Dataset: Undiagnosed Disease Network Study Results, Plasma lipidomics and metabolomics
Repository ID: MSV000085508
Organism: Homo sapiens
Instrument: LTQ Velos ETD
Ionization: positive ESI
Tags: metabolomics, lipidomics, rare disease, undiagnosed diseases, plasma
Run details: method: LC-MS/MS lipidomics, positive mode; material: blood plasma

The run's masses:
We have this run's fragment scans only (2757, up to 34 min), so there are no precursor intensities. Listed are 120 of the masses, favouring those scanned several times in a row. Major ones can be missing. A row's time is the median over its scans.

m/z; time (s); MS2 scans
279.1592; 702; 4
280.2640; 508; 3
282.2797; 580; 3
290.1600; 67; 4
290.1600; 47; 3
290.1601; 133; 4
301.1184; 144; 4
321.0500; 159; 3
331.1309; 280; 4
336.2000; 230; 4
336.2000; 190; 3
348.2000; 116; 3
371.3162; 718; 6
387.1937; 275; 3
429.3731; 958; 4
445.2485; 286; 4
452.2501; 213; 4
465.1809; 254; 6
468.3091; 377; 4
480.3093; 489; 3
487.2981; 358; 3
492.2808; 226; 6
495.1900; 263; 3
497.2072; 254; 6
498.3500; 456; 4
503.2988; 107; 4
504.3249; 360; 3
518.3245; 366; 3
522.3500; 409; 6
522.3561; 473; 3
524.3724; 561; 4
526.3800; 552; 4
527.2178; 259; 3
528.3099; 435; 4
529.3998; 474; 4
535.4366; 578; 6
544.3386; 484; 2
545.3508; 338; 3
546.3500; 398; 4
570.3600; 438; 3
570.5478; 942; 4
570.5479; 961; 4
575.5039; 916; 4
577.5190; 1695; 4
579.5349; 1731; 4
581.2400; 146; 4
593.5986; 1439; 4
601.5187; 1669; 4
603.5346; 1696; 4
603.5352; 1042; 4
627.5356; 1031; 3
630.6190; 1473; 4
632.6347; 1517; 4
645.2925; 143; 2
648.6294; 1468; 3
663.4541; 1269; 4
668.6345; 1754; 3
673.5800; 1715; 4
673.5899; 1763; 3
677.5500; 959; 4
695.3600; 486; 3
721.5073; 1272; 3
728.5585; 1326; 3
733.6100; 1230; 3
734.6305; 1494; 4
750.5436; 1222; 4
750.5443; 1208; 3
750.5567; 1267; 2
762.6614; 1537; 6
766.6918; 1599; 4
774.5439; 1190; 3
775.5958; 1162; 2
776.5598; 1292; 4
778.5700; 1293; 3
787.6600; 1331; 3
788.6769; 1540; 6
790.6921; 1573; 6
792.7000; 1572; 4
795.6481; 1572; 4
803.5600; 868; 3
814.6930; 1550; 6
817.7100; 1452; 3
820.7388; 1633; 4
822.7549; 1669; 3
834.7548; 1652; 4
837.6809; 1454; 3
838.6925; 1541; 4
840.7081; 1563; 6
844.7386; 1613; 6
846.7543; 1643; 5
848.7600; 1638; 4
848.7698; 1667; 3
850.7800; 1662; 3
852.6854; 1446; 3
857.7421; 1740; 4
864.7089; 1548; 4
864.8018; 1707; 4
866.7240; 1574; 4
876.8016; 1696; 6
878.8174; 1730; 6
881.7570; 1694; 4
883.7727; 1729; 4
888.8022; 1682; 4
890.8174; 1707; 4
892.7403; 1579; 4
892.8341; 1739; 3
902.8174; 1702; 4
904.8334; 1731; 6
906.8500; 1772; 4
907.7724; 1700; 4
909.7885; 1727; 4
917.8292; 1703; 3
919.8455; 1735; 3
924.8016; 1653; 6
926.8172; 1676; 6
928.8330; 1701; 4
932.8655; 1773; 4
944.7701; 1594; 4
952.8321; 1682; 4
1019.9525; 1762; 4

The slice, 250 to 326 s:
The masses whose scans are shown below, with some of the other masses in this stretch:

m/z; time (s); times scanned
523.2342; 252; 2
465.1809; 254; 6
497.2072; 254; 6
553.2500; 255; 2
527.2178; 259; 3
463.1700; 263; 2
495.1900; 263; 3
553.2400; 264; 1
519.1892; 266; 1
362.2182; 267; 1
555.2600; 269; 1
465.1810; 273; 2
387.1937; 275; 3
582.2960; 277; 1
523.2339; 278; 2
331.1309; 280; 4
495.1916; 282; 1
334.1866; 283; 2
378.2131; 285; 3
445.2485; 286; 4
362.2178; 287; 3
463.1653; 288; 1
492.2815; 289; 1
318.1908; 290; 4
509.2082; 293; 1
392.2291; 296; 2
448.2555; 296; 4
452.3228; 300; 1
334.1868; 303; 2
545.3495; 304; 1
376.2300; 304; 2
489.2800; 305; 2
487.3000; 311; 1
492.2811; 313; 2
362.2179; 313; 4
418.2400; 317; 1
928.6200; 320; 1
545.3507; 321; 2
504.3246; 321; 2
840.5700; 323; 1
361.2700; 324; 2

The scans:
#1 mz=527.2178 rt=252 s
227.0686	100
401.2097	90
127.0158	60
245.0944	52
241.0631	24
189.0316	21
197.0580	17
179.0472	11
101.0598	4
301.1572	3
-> Ion C22H41O10P2+, likely [M+H]+ of C22H40O10P2; structure open.
Structure candidates for C22H40O10P2 [M+H]+, most likely first: COP(=O)(OC)OCC(CO)(CO)COP(=O)(OC)Oc1ccc(C(C)(C)C)cc1C(C)(C)C (in silico) (14%); something else (86%)
Peaks: 101.0598: C5H9O2+; 127.0158: C2H8O4P+; 179.0472: C6H12O4P+; 189.0316: C7H10O4P+; 197.0580: C6H14O5P+; 227.0686: C7H16O6P+; 241.0631: C11H14O4P+; 245.0944: C11H18O4P+; 401.2097: C20H34O6P+

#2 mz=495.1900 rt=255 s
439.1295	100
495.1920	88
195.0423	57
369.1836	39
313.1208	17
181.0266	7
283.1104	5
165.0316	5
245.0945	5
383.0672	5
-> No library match. Formula candidates: C21H37O9P2+, score 0.44.

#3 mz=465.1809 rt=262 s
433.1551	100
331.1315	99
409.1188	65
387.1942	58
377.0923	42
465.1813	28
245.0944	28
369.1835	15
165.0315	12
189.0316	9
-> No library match. Formula candidates: C20H35O8P2+, score 0.58. Top candidate: [M+H]+ of C20H34O8P2. Under C20H35O8P2+: fragments: 433.1551 C19H31O7P2+, 409.1188 C16H27O8P2+, 377.0923 C15H23O7P2+, 369.1835 C19H30O5P+, 245.0944 C11H18O4P+, 189.0316 C7H10O4P+, 165.0315 C5H10O4P+. Mass differences fit CH4O to 433.1551, C4H8 to 409.1188.

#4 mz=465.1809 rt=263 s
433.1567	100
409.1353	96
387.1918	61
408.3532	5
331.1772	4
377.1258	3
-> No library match. Formula candidates: C21H29N4O6S+, score 0.33.

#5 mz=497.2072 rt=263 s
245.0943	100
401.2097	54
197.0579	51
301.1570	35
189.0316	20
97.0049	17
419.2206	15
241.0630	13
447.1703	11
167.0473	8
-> Best ion formula, uncertain: C21H39O9P2+.
Peaks: 97.0049: CH6O3P+; 167.0473: C5H12O4P+; 189.0316: C7H10O4P+; 197.0579: C6H14O5P+; 241.0630: C11H14O4P+; 245.0943: C11H18O4P+; 301.1570: C15H26O4P+; 401.2097: C20H34O6P+ loss of CH5O3P; 447.1703: C20H33O7P2+

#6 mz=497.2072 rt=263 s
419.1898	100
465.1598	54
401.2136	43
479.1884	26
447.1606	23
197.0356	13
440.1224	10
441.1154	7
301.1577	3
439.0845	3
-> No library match. Formula candidates: C30H29N2O5+, score 0.41.

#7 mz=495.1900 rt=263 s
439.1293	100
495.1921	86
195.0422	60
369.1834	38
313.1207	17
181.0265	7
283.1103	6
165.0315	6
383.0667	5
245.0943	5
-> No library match. Formula candidates: C21H37O9P2+, score 0.44. Mass differences fit C4H8 to 439.1293.

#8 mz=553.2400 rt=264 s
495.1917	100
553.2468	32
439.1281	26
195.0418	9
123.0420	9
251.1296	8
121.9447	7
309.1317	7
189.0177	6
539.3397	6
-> Best ion formula, uncertain: C29H38NaO9+. This scan alone may not settle the call. Some main peaks are unassigned, so the spectrum may be mixed.

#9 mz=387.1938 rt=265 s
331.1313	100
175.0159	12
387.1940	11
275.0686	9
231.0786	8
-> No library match. Formula candidates: C19H32O6P+, score 0.46. Mass differences fit C4H8 to 331.1313.

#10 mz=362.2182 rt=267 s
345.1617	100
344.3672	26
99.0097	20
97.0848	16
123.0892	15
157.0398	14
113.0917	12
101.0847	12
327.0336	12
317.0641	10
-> Best ion formula, uncertain: C17H32NO7+. This scan alone may not settle the call. Some main peaks are unassigned, so the spectrum may be mixed.

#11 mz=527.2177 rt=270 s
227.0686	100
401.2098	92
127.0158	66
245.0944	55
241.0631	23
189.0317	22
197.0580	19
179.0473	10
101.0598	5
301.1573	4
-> Ion C22H41O10P2+, likely [M+H]+ of C22H40O10P2; structure open.
Structure candidates for C22H40O10P2 [M+H]+, most likely first: COP(=O)(OC)OCC(CO)(CO)COP(=O)(OC)Oc1ccc(C(C)(C)C)cc1C(C)(C)C (in silico) (14%); something else (86%)
Peaks: 101.0598: C5H9O2+; 127.0158: C2H8O4P+; 179.0473: C6H12O4P+; 189.0317: C7H10O4P+; 197.0580: C6H14O5P+; 227.0686: C7H16O6P+; 241.0631: C11H14O4P+; 245.0944: C11H18O4P+; 401.2098: C20H34O6P+

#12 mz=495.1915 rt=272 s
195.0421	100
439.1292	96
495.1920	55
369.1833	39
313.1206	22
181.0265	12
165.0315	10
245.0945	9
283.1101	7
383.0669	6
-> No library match. Formula candidates: C21H37O9P2+, score 0.81. Top candidate: [M+H]+ of C21H36O9P2. Under C21H37O9P2+: assigned ions: 439.1292 C17H29O9P2+, 383.0669 C13H21O9P2+, 369.1833 C19H30O5P+, 313.1206 C15H22O5P+, 283.1101 C14H20O4P+, 245.0945 C11H18O4P+, 195.0421 C6H12O5P+, 181.0265 C5H10O5P+, 165.0315 C5H10O4P+. Mass differences fit C4H8 to 439.1292.

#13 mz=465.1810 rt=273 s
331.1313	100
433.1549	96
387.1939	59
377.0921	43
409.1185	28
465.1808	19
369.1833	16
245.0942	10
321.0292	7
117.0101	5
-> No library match. Formula candidates: C20H35O8P2+, score 0.60. Top candidate: [M+H]+ of C20H34O8P2. Under C20H35O8P2+: assigned ions: 433.1549 C19H31O7P2+, 409.1185 C16H27O8P2+, 377.0921 C15H23O7P2+, 369.1833 C19H30O5P+, 321.0292 C11H15O7P2+, 245.0942 C11H18O4P+. Mass differences fit CH4O to 433.1549, C4H8 to 409.1185.

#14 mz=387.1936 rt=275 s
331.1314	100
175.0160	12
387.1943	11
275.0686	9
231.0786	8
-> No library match. Formula candidates: C19H32O6P+, score 0.54; C24H28NaO3+, score 0.09. Top candidate: [M+H]+ of C19H31O6P. Under C19H32O6P+: assigned ions: 331.1314 C15H24O6P+, 275.0686 C11H16O6P+, 231.0786 C10H16O4P+, 175.0160 C6H8O4P+. Mass differences fit C4H8 to 331.1314.

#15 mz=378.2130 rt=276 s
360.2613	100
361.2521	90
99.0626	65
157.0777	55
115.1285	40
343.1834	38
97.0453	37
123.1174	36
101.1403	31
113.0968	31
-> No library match. No confident formula. Fragments with one fitting formula: 123.1174 C9H15+, 113.0968 C7H13O+.

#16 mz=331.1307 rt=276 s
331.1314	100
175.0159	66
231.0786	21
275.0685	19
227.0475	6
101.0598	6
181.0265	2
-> Best ion formula, uncertain: C15H24O6P+.
Structure candidates for C15H23O6P [M+H]+, most likely first: CCCCOP(=O)(OCC1(CO)COC1)Oc1ccccc1 (in silico) (15%); something else (85%)
Peaks: 101.0598: C5H9O2+; 175.0159: C6H8O4P+; 227.0475: C10H12O4P+; 231.0786: C10H16O4P+; 275.0685: C11H16O6P+ loss of C4H8; 331.1314: precursor

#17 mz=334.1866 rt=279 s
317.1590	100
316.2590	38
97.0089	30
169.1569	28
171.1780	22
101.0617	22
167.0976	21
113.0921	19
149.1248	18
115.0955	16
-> Ion formula C15H28NO7+; adduct and structure open. This scan alone may not settle the call. Some main peaks are unassigned, so the spectrum may be mixed.

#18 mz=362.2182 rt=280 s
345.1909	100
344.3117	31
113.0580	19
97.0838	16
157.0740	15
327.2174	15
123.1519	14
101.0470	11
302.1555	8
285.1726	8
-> Ion C17H32NO7+, likely [M+NH4]+ of C17H28O7; structure open. This scan alone may not settle the call.
Peaks: 345.1909: C17H29O7+ loss of NH3

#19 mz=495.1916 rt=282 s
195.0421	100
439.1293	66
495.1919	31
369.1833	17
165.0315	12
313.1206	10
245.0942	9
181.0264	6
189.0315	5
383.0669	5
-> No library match. Formula candidates: C21H37O9P2+, score 0.82. Top candidate: [M+H]+ of C21H36O9P2. Under C21H37O9P2+: assigned ions: 439.1293 C17H29O9P2+, 383.0669 C13H21O9P2+, 369.1833 C19H30O5P+, 313.1206 C15H22O5P+, 245.0942 C11H18O4P+, 195.0421 C6H12O5P+, 189.0315 C7H10O4P+, 181.0264 C5H10O5P+, 165.0315 C5H10O4P+. Mass differences fit C4H8 to 439.1293.

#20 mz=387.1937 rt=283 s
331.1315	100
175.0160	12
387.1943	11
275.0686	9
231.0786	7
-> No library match. Formula candidates: C19H32O6P+, score 0.55; C24H28NaO3+, score 0.08. Top candidate: [M+H]+ of C19H31O6P. Under C19H32O6P+: fragment formulas: 331.1315 C15H24O6P+, 275.0686 C11H16O6P+, 231.0786 C10H16O4P+, 175.0160 C6H8O4P+. Mass differences fit C4H8 to 331.1315.

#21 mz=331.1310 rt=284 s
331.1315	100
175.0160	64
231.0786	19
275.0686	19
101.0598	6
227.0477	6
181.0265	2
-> Best ion formula, uncertain: C15H24O6P+.
Structure candidates for C15H23O6P [M+H]+, most likely first: CCCCOP(=O)(OCC1(CO)COC1)Oc1ccccc1 (in silico) (15%); something else (85%)
Peaks: 101.0598: C5H9O2+; 175.0160: C6H8O4P+; 227.0477: C10H12O4P+; 231.0786: C10H16O4P+; 275.0686: C11H16O6P+ loss of C4H8; 331.1315: precursor

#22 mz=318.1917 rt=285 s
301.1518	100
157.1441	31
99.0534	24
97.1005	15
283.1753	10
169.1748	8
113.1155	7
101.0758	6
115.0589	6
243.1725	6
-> Ion formula C15H28NO6+; adduct and structure open. This scan alone may not settle the call.

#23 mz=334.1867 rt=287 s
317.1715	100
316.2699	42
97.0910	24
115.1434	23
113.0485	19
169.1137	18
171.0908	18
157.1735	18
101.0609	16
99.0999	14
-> Ion formula C15H28NO7+; adduct and structure open. This scan alone may not settle the call. Some main peaks are unassigned, so the spectrum may be mixed.

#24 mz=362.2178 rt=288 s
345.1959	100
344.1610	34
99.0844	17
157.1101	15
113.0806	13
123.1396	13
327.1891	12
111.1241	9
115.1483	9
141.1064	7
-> Ion formula C17H32NO7+; adduct and structure open. This scan alone may not settle the call.

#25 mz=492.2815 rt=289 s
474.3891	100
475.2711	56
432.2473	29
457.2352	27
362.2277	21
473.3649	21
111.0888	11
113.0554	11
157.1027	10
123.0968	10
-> Best ion formula, uncertain: C23H42NO10+. This scan alone may not settle the call. Some main peaks are unassigned, so the spectrum may be mixed.

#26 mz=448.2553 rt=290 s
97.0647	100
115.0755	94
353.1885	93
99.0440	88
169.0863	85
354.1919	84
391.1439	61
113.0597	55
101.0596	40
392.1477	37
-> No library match. No confident formula. Fragments with one fitting formula: 115.0755 C6H11O2+, 113.0597 C6H9O2+, 99.0440 C5H7O2+.

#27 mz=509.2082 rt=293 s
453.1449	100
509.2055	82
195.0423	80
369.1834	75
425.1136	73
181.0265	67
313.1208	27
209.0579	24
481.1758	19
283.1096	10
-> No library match. Formula candidates: C22H39O9P2+, score 0.15. Mass differences fit C2H4 to 481.1758, C4H8 to 453.1449.

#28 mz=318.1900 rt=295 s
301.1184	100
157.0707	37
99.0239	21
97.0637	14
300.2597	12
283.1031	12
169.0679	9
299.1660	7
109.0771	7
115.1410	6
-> Ion formula C15H28NO6+; adduct and structure open. This scan alone may not settle the call. Some main peaks are unassigned, so the spectrum may be mixed.

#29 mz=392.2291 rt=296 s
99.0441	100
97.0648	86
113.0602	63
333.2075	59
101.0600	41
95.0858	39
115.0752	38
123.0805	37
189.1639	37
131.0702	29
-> Best ion formula, uncertain: C18H34NO8+. This scan alone may not settle the call.
Peaks: 95.0858: C7H11+; 97.0648: C6H9O+; 99.0441: C5H7O2+; 101.0600: C5H9O2+; 113.0602: C6H9O2+; 115.0752: C6H11O2+; 123.0805: C8H11O+; 131.0702: C6H11O3+; 189.1639: C14H21+

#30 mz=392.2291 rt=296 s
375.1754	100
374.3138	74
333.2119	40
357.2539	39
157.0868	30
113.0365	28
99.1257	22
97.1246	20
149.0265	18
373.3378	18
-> Best ion formula, uncertain: C18H34NO8+. This scan alone may not settle the call. Some main peaks are unassigned, so the spectrum may be mixed.

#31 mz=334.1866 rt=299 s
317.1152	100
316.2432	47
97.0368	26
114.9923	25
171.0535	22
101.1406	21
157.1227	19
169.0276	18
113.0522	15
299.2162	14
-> Ion formula C15H28NO7+; adduct and structure open. This scan alone may not settle the call. Some main peaks are unassigned, so the spectrum may be mixed.

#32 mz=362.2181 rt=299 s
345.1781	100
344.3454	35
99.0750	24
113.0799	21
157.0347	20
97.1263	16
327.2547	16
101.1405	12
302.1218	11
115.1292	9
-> Ion formula C17H32NO7+; adduct and structure open. This scan alone may not settle the call.

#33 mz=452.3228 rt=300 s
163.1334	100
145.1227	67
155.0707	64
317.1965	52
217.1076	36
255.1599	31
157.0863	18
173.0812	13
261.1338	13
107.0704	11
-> Likely Bis[2-(2-butoxyethoxy)ethyl] hexandioate, CCCCOCCOCCOC(=O)CCCCC(=O)OCCOCCOCCCC (C22H42O8, [M+NH4]+).
Structure candidates for C22H42O8 [M+NH4]+, most likely first: Bis[2-(2-butoxyethoxy)ethyl] hexandioate, CCCCOCCOCCOC(=O)CCCCC(=O)OCCOCCOCCCC (72%); bis[2-[2-(2-methylpropoxy)ethoxy]ethyl] hexanedioate, CC(C)COCCOCCOC(=O)CCCCC(=O)OCCOCCOCC(C)C (7%); bis[2-(2-butoxyethoxy)ethyl] 3-methylpentanedioate, CCCCOCCOCCOC(=O)CC(C)CC(=O)OCCOCCOCCCC (3%); something else (18%)
Peaks: 107.0704: C4H11O3+; 145.1227: C8H17O2+ (piece *CCOCCOCCCC); 155.0707: C8H11O3+; 157.0863: C8H13O3+; 163.1334: C8H19O3+ (piece *OCCOCCOCCCC); 173.0812: C8H13O4+; 217.1076: C10H17O5+

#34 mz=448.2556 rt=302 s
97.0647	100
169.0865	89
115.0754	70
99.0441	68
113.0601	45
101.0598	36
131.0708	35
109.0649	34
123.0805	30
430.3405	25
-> Best ion formula, uncertain: C21H38NO9+.
Peaks: 97.0647: C6H9O+; 99.0441: C5H7O2+; 101.0598: C5H9O2+; 109.0649: C7H9O+; 113.0601: C6H9O2+; 115.0754: C6H11O2+; 123.0805: C8H11O+; 131.0708: C6H11O3+; 169.0865: C9H13O3+

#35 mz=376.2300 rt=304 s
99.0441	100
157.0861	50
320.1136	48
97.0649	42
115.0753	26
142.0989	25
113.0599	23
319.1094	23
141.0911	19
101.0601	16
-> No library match. No confident formula. Fragments with one fitting formula: 157.0861 C8H13O3+, 141.0911 C8H13O2+, 115.0753 C6H11O2+, 113.0599 C6H9O2+, 101.0601 C5H9O2+, 99.0441 C5H7O2+, 97.0649 C6H9O+.

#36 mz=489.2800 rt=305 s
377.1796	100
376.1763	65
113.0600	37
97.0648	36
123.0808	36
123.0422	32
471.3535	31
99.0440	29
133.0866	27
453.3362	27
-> Best ion formula, uncertain: C26H42NaO7+. This scan alone may not settle the call.

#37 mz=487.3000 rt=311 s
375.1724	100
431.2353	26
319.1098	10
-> [M+H]+ of C29H43O4P; best candidate, uncertain: CC(C)(C)c1cc2c(c(C(C)(C)C)c1)OP(=O)(O)Oc1c(cc(C(C)(C)C)cc1C(C)(C)C)C2. Class: Organic phosphoric acids and derivatives.
Structure candidates for C29H43O4P [M+H]+, most likely first: CC(C)(C)c1cc2c(c(C(C)(C)C)c1)OP(=O)(O)Oc1c(cc(C(C)(C)C)cc1C(C)(C)C)C2 (52%); CC(C)(C)c1ccc2c(C(C)(C)C)c1Cc1c(C(C)(C)C)ccc(c1C(C)(C)C)OP(=O)(O)O2 (4%); COP1(=O)Oc2c(cc(C(C)(C)C)cc2C(C)(C)C)-c2cc(C(C)(C)C)cc(C(C)(C)C)c2O1 (4%); CC(C)(C)c1cc2c(c(C(C)(C)C)c1)Cc1c(cc(C(C)(C)C)cc1C(C)(C)C)OP(=O)(O)O2 (4%); something else (36%)
Peaks: 319.1098: C17H20O4P+; 375.1724: C21H28O4P+; 431.2353: C25H36O4P+ loss of C4H8

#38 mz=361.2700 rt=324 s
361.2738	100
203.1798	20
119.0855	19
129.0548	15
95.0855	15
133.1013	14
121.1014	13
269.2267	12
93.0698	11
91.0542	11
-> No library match. Formula candidates: C18H37N2O5+, score 0.32. Fragments with one fitting formula: 133.1013 C10H13+, 129.0548 C6H9O3+, 121.1014 C9H13+, 119.0855 C9H11+, 95.0855 C7H11+, 93.0698 C7H9+, 91.0542 C7H7+. Possible markers: 91.0542 (benzyl or tropylium).

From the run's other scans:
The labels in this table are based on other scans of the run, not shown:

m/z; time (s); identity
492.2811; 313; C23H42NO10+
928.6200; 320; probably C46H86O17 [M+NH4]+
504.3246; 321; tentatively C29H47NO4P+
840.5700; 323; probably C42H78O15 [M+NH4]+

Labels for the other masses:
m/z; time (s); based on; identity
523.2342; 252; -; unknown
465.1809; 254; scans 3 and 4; unknown
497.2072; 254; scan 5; tentatively C21H39O9P2+
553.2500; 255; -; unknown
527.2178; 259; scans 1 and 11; probably C22H40O10P2 [M+H]+
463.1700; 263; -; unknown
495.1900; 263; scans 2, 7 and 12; unknown
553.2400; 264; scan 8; tentatively C29H38NaO9+ (the spectrum may be mixed)
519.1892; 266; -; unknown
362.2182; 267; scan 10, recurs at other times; tentatively C17H32NO7+ (the spectrum may be mixed) (perhaps background, or a peak's tail)
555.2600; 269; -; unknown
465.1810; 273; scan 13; unknown
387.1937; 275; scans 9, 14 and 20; unknown
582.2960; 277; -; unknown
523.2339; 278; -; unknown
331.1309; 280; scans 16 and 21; tentatively C15H24O6P+
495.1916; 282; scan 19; unknown
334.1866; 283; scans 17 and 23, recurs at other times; probably C15H28NO7+ (the spectrum may be mixed) (perhaps background, or a peak's tail)
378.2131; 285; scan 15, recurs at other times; unknown (perhaps background, or a peak's tail)
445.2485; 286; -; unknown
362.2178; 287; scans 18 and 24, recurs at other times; probably C17H28O7 [M+NH4]+ (perhaps background, or a peak's tail)
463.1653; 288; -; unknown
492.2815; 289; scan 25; tentatively C23H42NO10+ (the spectrum may be mixed)
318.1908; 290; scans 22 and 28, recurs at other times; probably C15H28NO6+ (perhaps background, or a peak's tail)
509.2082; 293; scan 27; unknown
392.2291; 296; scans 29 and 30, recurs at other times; tentatively C18H34NO8+ (perhaps background, or a peak's tail)
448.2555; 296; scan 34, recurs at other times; tentatively C21H38NO9+ (perhaps background, or a peak's tail)
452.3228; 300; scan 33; likely Bis[2-(2-butoxyethoxy)ethyl] hexandioate, C22H42O8 [M+NH4]+, usually a lab contaminant
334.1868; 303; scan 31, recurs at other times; probably C15H28NO7+ (the spectrum may be mixed) (perhaps background, or a peak's tail)
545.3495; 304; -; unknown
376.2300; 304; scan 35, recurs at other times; unknown (perhaps background, or a peak's tail)
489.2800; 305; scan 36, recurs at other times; tentatively C26H42NaO7+ (perhaps background, or a peak's tail)
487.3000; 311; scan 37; tentatively CC(C)(C)c1cc2c(c(C(C)(C)C)c1)OP(=O)(O)Oc1c(cc(C(C)(C)C)cc1C(C)(C)C)C2, C29H43O4P [M+H]+, usually a lab contaminant
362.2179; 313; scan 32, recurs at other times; probably C17H32NO7+ (perhaps background, or a peak's tail)
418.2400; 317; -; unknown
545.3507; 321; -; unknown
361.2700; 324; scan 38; unknown